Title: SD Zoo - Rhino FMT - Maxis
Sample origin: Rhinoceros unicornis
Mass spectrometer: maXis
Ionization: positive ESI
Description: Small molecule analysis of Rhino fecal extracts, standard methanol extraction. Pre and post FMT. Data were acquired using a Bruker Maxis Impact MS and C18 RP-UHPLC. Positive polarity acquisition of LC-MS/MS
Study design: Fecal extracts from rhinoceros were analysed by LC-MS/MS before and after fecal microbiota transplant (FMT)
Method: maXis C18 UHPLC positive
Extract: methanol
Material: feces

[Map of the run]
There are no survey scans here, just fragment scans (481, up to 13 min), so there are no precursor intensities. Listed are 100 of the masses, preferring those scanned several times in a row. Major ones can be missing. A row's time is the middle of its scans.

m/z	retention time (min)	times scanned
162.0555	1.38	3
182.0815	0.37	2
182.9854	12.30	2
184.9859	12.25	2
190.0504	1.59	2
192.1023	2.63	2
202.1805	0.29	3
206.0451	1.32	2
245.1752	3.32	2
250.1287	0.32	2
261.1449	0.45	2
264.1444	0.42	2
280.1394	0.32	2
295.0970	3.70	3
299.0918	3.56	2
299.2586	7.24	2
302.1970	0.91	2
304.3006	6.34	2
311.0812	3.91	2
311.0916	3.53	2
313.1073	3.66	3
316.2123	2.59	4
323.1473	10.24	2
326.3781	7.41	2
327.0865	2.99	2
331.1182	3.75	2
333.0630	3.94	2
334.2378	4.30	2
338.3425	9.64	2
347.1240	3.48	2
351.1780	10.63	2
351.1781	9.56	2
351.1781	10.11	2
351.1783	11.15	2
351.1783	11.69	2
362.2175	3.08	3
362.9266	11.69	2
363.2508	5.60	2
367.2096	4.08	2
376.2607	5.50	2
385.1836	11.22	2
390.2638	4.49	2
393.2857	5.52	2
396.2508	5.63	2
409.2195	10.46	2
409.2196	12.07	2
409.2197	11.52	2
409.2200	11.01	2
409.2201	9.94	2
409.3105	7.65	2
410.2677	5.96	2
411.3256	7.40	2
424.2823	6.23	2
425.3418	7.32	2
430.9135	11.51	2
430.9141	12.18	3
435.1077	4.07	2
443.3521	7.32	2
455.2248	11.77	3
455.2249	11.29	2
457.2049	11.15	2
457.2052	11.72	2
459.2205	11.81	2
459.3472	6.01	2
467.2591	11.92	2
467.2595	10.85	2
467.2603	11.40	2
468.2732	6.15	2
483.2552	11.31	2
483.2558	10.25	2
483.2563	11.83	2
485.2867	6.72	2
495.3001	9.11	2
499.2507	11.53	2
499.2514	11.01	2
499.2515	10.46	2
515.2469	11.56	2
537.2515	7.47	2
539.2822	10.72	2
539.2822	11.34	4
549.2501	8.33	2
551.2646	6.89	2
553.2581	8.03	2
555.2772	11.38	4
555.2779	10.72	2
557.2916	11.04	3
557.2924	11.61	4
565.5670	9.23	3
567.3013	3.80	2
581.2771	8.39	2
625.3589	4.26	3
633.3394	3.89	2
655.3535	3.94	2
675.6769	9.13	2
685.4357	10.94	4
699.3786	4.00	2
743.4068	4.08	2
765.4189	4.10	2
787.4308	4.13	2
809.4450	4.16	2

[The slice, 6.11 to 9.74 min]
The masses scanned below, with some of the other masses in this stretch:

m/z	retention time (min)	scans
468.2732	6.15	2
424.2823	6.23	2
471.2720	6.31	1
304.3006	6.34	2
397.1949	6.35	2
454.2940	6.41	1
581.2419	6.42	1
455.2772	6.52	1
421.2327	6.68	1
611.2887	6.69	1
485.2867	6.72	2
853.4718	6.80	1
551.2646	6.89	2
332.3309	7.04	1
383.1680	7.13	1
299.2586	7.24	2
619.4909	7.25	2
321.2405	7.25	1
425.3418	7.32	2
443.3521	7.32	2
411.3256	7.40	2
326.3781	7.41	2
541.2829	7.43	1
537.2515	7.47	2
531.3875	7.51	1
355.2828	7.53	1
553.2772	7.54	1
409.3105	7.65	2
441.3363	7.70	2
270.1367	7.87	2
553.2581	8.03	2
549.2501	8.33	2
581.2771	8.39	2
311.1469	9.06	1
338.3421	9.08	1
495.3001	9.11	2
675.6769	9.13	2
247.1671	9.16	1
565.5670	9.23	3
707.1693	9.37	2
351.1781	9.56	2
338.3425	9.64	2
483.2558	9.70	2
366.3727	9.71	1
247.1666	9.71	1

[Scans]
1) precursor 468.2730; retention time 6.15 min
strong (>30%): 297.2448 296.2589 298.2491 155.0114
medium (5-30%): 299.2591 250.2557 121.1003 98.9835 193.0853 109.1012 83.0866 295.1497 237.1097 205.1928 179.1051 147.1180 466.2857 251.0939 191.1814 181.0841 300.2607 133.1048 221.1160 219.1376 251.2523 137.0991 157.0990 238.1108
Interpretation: A weak lead: LPS O-15:1, C21H42NO8P, [M+H]+. Estimated probability 0.75.
Peak formulas, by exact mass:
  m/z 83.0866 C6H11+
  m/z 109.1012 C8H13+
  m/z 147.1180 C11H15+
  m/z 155.0114 C3H8O5P+
  m/z 219.1376 C14H19O2+
  m/z 296.2589 C18H34NO2+
  m/z 297.2448 C18H33O3+
  m/z 299.2591 C18H35O3+

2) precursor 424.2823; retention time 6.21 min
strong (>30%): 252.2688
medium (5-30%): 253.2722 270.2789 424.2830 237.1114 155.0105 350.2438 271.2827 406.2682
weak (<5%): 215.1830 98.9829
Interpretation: A weak lead: LPE O-15:1, C20H42NO6P, [M+H]+. A better scan would help confirm this. Estimated probability 0.80.
Peak formulas, by exact mass:
  m/z 155.0105 C3H8O5P+
  m/z 252.2688 C17H34N+
  m/z 270.2789 C17H36NO+
  m/z 424.2830 C20H43NO6P+ (precursor)

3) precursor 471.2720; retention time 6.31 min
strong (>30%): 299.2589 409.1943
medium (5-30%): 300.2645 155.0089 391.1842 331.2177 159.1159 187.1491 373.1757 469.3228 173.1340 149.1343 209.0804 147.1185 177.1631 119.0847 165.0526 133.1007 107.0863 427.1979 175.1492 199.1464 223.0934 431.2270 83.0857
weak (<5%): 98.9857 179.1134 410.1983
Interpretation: Likely the lipid LPG 15:0 (C21H43O9P, [M+H]+). Estimated probability 0.74.
Peak formulas, by exact mass:
  m/z 83.0857 C6H11+
  m/z 107.0863 C8H11+
  m/z 133.1007 C10H13+
  m/z 173.1340 C13H17+
  m/z 175.1492 C13H19+
  m/z 187.1491 C14H19+
  m/z 299.2589 C18H35O3+

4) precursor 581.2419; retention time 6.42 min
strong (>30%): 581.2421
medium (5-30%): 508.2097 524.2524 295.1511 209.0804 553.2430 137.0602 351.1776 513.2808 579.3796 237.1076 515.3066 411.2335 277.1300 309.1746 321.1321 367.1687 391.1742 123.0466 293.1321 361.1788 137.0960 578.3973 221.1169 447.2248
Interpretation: The ion is C33H33N4O6+. A better scan would help confirm this. Estimated probability 0.93.
Peak formulas, by exact mass:
  m/z 137.0602 C8H9O2+
  m/z 137.0960 C9H13O+
  m/z 209.0804 C9H11N3O3+•
  m/z 277.1300 C13H17N4O3+
  m/z 293.1321 C23H17+
  m/z 309.1746 C20H23NO2+•
  m/z 321.1321 C15H19N3O5+•
  m/z 351.1776 C26H23O+
  m/z 361.1788 C19H25N2O5+
  m/z 391.1742 C19H25N3O6+•
  m/z 411.2335 C29H31O2+
  m/z 508.2097 C30H28N4O4+•
  m/z 581.2421 C33H33N4O6+ (precursor)
Possible structures for C33H32N4O6 [M+H]+ (probability):
  CCC1=C(C)c2cc3nc(cc4[nH]c(c5c6[nH]c(cc1n2)c(C)c6C(=O)OC5=O)C(CCC(=O)O)C4C)C(C)=C3C(C)=O 0.10
  CCC1=C(C)c2cc3nc(cc4[nH]c(c5c6[nH]c(cc1n2)c(C)c6C(=O)OC5=O)C(CCC(=O)OC)C4C)C(C)=C3C=O 0.09
  CCC1=C(C)c2cc3nc(cc4[nH]c(c5c6[nH]c(cc1n2)c(C)c6OC(=O)C5=O)C(CCC(=O)O)C4C)C(C)=C3C1CO1 (in silico) 0.05
  none of these 0.76

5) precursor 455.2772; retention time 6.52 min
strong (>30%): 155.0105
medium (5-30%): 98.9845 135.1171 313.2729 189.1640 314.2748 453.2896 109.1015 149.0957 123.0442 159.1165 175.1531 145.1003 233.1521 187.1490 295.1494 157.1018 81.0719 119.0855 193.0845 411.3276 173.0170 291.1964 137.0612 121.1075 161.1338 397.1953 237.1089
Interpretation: Likely formula C21H43O8P ([M+H]+, ion C21H44O8P+). A better scan would help confirm this. Estimated probability 0.87.
Peak formulas, by exact mass:
  m/z 98.9845 H4O4P+
  m/z 109.1015 C8H13+
  m/z 119.0855 C9H11+
  m/z 135.1171 C10H15+
  m/z 137.0612 C8H9O2+
  m/z 149.0957 C10H13O+
  m/z 155.0105 C3H8O5P+
  m/z 157.1018 C12H13+
  m/z 159.1165 C12H15+
  m/z 161.1338 C12H17+
  m/z 187.1490 C14H19+
  m/z 189.1640 C14H21+
  m/z 291.1964 C18H27O3+

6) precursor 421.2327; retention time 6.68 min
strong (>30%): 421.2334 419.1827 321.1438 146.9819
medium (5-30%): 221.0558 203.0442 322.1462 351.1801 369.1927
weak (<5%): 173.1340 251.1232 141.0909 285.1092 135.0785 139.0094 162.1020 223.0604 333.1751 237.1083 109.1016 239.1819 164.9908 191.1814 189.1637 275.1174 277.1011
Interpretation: Likely formula C18H39O7P ([M+Na]+, ion C18H39NaO7P+). Estimated probability 0.91.
Peak formulas, by exact mass:
  m/z 141.0909 C8H13O2+
  m/z 146.9819 C2H5NaO4P+
  m/z 173.1340 C13H17+
  m/z 203.0442 C6H13NaO4P+
  m/z 221.0558 C6H15NaO5P+
  m/z 321.1438 C12H27NaO6P+
  m/z 421.2334 C18H39NaO7P+ (precursor)
Possible structures for C18H39O7P [M+Na]+ (probability):
  Tri(butoxyethyl)phosphate, CCCCOCCOP(=O)(OCCOCCCC)OCCOCCCC 0.16
  none of these 0.84

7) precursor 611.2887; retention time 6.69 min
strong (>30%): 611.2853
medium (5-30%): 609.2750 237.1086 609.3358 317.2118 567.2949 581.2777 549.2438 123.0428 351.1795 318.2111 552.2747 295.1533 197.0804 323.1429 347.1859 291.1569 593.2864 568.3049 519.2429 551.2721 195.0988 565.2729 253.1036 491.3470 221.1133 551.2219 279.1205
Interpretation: Ion formula probably C35H39N4O6+. Estimated probability 0.55. Class: Tetrapyrroles and derivatives.
Peak formulas, by exact mass:
  m/z 195.0988 C6H15N2O5+
  m/z 197.0804 C8H11N3O3+•
  m/z 221.1133 C8H17N2O5+
  m/z 253.1036 C20H13+
  m/z 291.1569 C12H23N2O6+
  m/z 295.1533 C14H21N3O4+•
  m/z 317.2118 C20H29O3+
  m/z 318.2111 C22H26N2+•
  m/z 347.1859 C20H27O5+
  m/z 351.1795 C17H25N3O5+•
  m/z 519.2429 C32H31N4O3+ (C3H8O3 lost)
  m/z 551.2219 C33H31N2O6+ (C2H8N2 lost)
  m/z 581.2777 C34H37N4O5+ (CH2O lost)
  m/z 611.2853 C35H39N4O6+ (precursor)

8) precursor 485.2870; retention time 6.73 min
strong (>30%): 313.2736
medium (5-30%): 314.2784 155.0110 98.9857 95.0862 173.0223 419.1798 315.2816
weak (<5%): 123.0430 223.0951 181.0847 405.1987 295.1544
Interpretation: Likely the lipid LPG 16:0 (C22H45O9P, [M+H]+). Estimated probability 0.88.
Peak formulas, by exact mass:
  m/z 95.0862 C7H11+
  m/z 155.0110 C3H8O5P+
  m/z 173.0223 C3H10O6P+
  m/z 313.2736 C19H37O3+

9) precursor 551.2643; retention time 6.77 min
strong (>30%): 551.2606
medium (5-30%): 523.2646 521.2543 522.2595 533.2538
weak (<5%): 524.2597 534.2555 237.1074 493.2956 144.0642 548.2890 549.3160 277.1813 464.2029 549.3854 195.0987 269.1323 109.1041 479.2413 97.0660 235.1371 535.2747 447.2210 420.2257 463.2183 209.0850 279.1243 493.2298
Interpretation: Ion formula probably C30H40NaO8+. A better scan would help confirm this.

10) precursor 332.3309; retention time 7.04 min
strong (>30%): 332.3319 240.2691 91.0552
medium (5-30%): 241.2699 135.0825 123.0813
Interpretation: Likely Benzyl-dimethyl-tetradecylammonium, CCCCCCCCCCCCCC[N+](C)(C)Cc1ccccc1 or a close isomer (C23H42N, [M]+). A better scan would help confirm this. Estimated probability 0.88.
Peak formulas, by exact mass:
  m/z 91.0552 C7H7+
  m/z 240.2691 C16H34N+ (C7H8 lost)
  m/z 332.3319 C23H42N+ (precursor)

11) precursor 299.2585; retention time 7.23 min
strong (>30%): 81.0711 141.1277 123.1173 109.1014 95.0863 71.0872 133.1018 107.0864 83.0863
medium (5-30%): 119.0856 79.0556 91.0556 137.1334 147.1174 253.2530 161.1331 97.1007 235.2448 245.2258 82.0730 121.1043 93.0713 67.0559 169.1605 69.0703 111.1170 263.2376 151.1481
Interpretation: [M+H]+ of C18H34O3; best candidate, uncertain: 10-Oxooctadecanoic acid, CCCCCCCCC(=O)CCCCCCCCC(=O)O. Estimated probability 0.65.
Peak formulas, by exact mass:
  m/z 69.0703 C5H9+
  m/z 81.0711 C6H9+
  m/z 83.0863 C6H11+
  m/z 91.0556 C7H7+
  m/z 95.0863 C7H11+
  m/z 97.1007 C7H13+
  m/z 107.0864 C8H11+
  m/z 109.1014 C8H13+
  m/z 111.1170 C8H15+
  m/z 119.0856 C9H11+
  m/z 123.1173 C9H15+
  m/z 133.1018 C10H13+
  m/z 137.1334 C10H17+
  m/z 141.1277 C9H17O+
  m/z 147.1174 C11H15+
  m/z 151.1481 C11H19+
  m/z 161.1331 C12H17+
  m/z 253.2530 C17H33O+ (CH2O2 lost)
  m/z 263.2376 C18H31O+ (2 H2O lost)
Possible structures for C18H34O3 [M+H]+ (probability):
  10-Oxooctadecanoic acid, CCCCCCCCC(=O)CCCCCCCCC(=O)O 0.65
  none of these 0.35

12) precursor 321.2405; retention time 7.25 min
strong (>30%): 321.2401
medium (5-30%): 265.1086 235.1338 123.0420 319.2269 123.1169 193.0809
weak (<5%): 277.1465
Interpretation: Appears at about the same time as scan 11, and together they fit one molecule, C18H34O3, as [M+H]+ there and [M+Na]+ here. That would make the ion C18H34NaO3+.

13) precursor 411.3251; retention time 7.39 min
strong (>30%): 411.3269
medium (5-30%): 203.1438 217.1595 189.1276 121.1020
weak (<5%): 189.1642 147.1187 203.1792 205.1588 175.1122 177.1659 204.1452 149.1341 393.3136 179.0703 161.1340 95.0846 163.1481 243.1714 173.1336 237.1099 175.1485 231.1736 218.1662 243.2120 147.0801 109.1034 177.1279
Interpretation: Likely formula C28H42O2 ([M+H]+, ion C28H43O2+). Estimated probability 0.83.
Peak formulas, by exact mass:
  m/z 121.1020 C9H13+
  m/z 147.0801 C10H11O+
  m/z 161.1340 C12H17+
  m/z 163.1481 C12H19+
  m/z 173.1336 C13H17+
  m/z 175.1122 C12H15O+
  m/z 175.1485 C13H19+
  m/z 177.1279 C12H17O+
  m/z 189.1276 C13H17O+
  m/z 189.1642 C14H21+
  m/z 203.1438 C14H19O+
  m/z 203.1792 C15H23+
  m/z 205.1588 C14H21O+
  m/z 217.1595 C15H21O+
  m/z 243.2120 C18H27+
  m/z 411.3269 C28H43O2+ (precursor)

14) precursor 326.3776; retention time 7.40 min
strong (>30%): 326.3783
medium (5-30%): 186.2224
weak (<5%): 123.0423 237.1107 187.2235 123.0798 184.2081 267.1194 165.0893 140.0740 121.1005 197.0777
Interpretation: [M]+ of C22H48N; a weak lead is Didecyl-dimethylammonium, CCCCCCCCCC[N+](C)(C)CCCCCCCCCC or something close to it. Estimated probability 0.59. Class: Organonitrogen compounds. A better scan would help confirm this.
Peak formulas, by exact mass:
  m/z 186.2224 C12H28N+
  m/z 326.3783 C22H48N+ (precursor)

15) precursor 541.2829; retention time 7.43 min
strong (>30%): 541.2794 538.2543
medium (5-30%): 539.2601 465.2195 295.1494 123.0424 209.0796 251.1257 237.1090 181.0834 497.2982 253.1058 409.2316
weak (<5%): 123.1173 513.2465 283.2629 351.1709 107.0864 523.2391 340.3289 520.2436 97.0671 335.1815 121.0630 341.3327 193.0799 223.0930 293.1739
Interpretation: Low-mass fragments fit 123.1173 C9H15+, 107.0864 C8H11+. No formula scored well. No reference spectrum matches.

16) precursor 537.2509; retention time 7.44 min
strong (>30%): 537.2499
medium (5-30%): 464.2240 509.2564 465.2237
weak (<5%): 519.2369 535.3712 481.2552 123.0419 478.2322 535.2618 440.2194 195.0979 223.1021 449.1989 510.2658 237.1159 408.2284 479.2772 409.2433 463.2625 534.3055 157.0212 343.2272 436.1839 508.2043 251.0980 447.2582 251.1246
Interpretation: Ion formula probably C32H33N4O4+. Estimated probability 0.56.
Peak formulas, by exact mass:
  m/z 436.1839 C31H22N3+
  m/z 447.2582 C30H31N4+ (C2H2O4 lost)
  m/z 449.1989 C28H25N4O2+ (C4H8O2 lost)
  m/z 464.2240 C31H30NO3+ (CH3N3O lost)
  m/z 509.2564 C31H33N4O3+ (CO lost)
  m/z 537.2499 C32H33N4O4+ (precursor)
Possible structures for C32H32N4O4 [M+H]+ (probability):
  C=Cc1c2[nH]c(c1C)C=C1NC(=C3c4[nH]c(c(C)c4C(=O)C3C(=O)O)C=c3[nH]c(c(C=O)c3CC)=C2)C(C)C1C 0.13
  C=Cc1c(C)c2cc3nc(cc4[nH]c(cc5nc(cc1[nH]2)C(C)=C5CC)c(C)c4C(=O)O)C(CCC(=O)O)=C3C 0.06
  C=Cc1c2[nH]c(c1C)C=C1NC(=C3c4[nH]c(c(C)c4C(=O)C3C(=O)O)C=c3[nH]c(c(C=O)c3C)=C2)C(CC)C1C 0.04
  none of these 0.77

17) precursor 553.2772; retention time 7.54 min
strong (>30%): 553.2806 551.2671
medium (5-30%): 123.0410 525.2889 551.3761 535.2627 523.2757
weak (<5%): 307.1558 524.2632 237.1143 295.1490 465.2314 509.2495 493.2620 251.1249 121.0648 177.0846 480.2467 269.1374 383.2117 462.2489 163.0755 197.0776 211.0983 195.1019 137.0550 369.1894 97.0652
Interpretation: Ion formula probably C30H42NaO8+. A better scan would help confirm this.

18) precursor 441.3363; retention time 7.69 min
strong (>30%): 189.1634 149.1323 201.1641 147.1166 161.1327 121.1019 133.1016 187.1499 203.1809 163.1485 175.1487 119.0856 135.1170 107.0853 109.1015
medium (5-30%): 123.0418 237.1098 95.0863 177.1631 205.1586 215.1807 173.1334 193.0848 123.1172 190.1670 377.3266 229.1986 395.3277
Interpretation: The ion is C29H45O3+. Estimated probability 1.00.
Peak formulas, by exact mass:
  m/z 95.0863 C7H11+
  m/z 107.0853 C8H11+
  m/z 109.1015 C8H13+
  m/z 119.0856 C9H11+
  m/z 121.1019 C9H13+
  m/z 123.1172 C9H15+
  m/z 133.1016 C10H13+
  m/z 135.1170 C10H15+
  m/z 147.1166 C11H15+
  m/z 149.1323 C11H17+
  m/z 161.1327 C12H17+
  m/z 163.1485 C12H19+
  m/z 173.1334 C13H17+
  m/z 175.1487 C13H19+
  m/z 187.1499 C14H19+
  m/z 201.1641 C15H21+
  m/z 203.1809 C15H23+
  m/z 205.1586 C14H21O+
  m/z 215.1807 C16H23+

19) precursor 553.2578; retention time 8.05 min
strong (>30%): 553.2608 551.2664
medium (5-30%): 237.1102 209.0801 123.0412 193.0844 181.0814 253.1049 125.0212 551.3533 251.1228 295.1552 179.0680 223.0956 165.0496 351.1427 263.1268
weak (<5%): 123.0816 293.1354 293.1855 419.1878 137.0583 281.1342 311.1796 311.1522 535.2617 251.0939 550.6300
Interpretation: Low-mass fragments fit 123.0816 C8H11O+. No formula scored well. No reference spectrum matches.

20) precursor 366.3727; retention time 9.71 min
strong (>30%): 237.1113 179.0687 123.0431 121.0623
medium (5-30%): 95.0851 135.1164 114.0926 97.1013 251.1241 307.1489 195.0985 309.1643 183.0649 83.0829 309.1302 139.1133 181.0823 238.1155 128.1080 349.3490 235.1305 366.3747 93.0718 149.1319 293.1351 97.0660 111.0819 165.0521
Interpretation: Low-mass fragments fit 128.1080 C7H14NO+, 114.0926 C6H12NO+, 97.1013 C7H13+, 97.0660 C6H9O+, 95.0851 C7H11+. No formula scored well. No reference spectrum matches.

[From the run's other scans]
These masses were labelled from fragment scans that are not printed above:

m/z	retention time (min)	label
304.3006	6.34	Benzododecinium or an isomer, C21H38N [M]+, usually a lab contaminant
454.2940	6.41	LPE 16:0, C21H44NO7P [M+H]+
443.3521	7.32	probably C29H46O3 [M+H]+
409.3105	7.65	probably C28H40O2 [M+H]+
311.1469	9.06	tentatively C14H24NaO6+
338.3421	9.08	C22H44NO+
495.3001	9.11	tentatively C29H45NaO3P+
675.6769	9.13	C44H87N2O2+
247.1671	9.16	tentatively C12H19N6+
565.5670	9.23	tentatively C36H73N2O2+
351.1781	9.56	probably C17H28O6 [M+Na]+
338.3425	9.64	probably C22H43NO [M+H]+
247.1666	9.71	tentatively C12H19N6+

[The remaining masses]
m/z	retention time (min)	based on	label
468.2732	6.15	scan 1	tentatively LPS O-15:1, C21H42NO8P [M+H]+
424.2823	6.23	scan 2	tentatively LPE O-15:1, C20H42NO6P [M+H]+
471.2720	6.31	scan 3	likely LPG 15:0, C21H43O9P [M+H]+
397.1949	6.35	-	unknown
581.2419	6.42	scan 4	probably C33H33N4O6+
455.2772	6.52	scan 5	probably C21H43O8P [M+H]+
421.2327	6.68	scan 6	probably C18H39O7P [M+Na]+
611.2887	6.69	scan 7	tentatively C35H39N4O6+
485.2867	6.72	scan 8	likely LPG 16:0, C22H45O9P [M+H]+
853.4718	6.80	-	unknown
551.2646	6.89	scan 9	tentatively C30H40NaO8+
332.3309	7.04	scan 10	likely Benzyl-dimethyl-tetradecylammonium or an isomer, C23H42N [M]+, usually a lab contaminant
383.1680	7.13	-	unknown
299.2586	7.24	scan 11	tentatively 10-Oxooctadecanoic acid, C18H34O3 [M+H]+
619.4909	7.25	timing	probably [2M+Na]+ of the molecule that gives 299.2586 (tentatively 10-Oxooctadecanoic acid)
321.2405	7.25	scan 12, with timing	probably [M+Na]+ of the molecule that gives 299.2586 (tentatively 10-Oxooctadecanoic acid)
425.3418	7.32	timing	probably [M+H-H2O]+ of the molecule that gives 443.3521 (C29H46O3)
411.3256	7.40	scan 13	probably C28H42O2 [M+H]+
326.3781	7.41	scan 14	tentatively Didecyl-dimethylammonium or an isomer, C22H48N [M]+, usually a lab contaminant
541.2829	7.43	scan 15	unknown
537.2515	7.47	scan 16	tentatively C32H33N4O4+
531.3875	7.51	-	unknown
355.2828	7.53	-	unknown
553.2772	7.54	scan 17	tentatively C30H42NaO8+
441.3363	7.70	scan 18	C29H45O3+
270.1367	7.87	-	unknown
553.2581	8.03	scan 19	unknown
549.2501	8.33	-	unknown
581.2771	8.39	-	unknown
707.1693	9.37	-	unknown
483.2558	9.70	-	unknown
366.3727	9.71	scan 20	unknown

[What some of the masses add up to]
- At 7.24 min, 3 masses probably come from one molecule, tentatively 10-Oxooctadecanoic acid (C18H34O3): 299.2586 [M+H]+, 321.2405 [M+Na]+ and 619.4909 [2M+Na]+.
- At 7.32 min, 2 masses probably come from one molecule, C29H46O3: 443.3521 [M+H]+ and 425.3418 [M+H-H2O]+.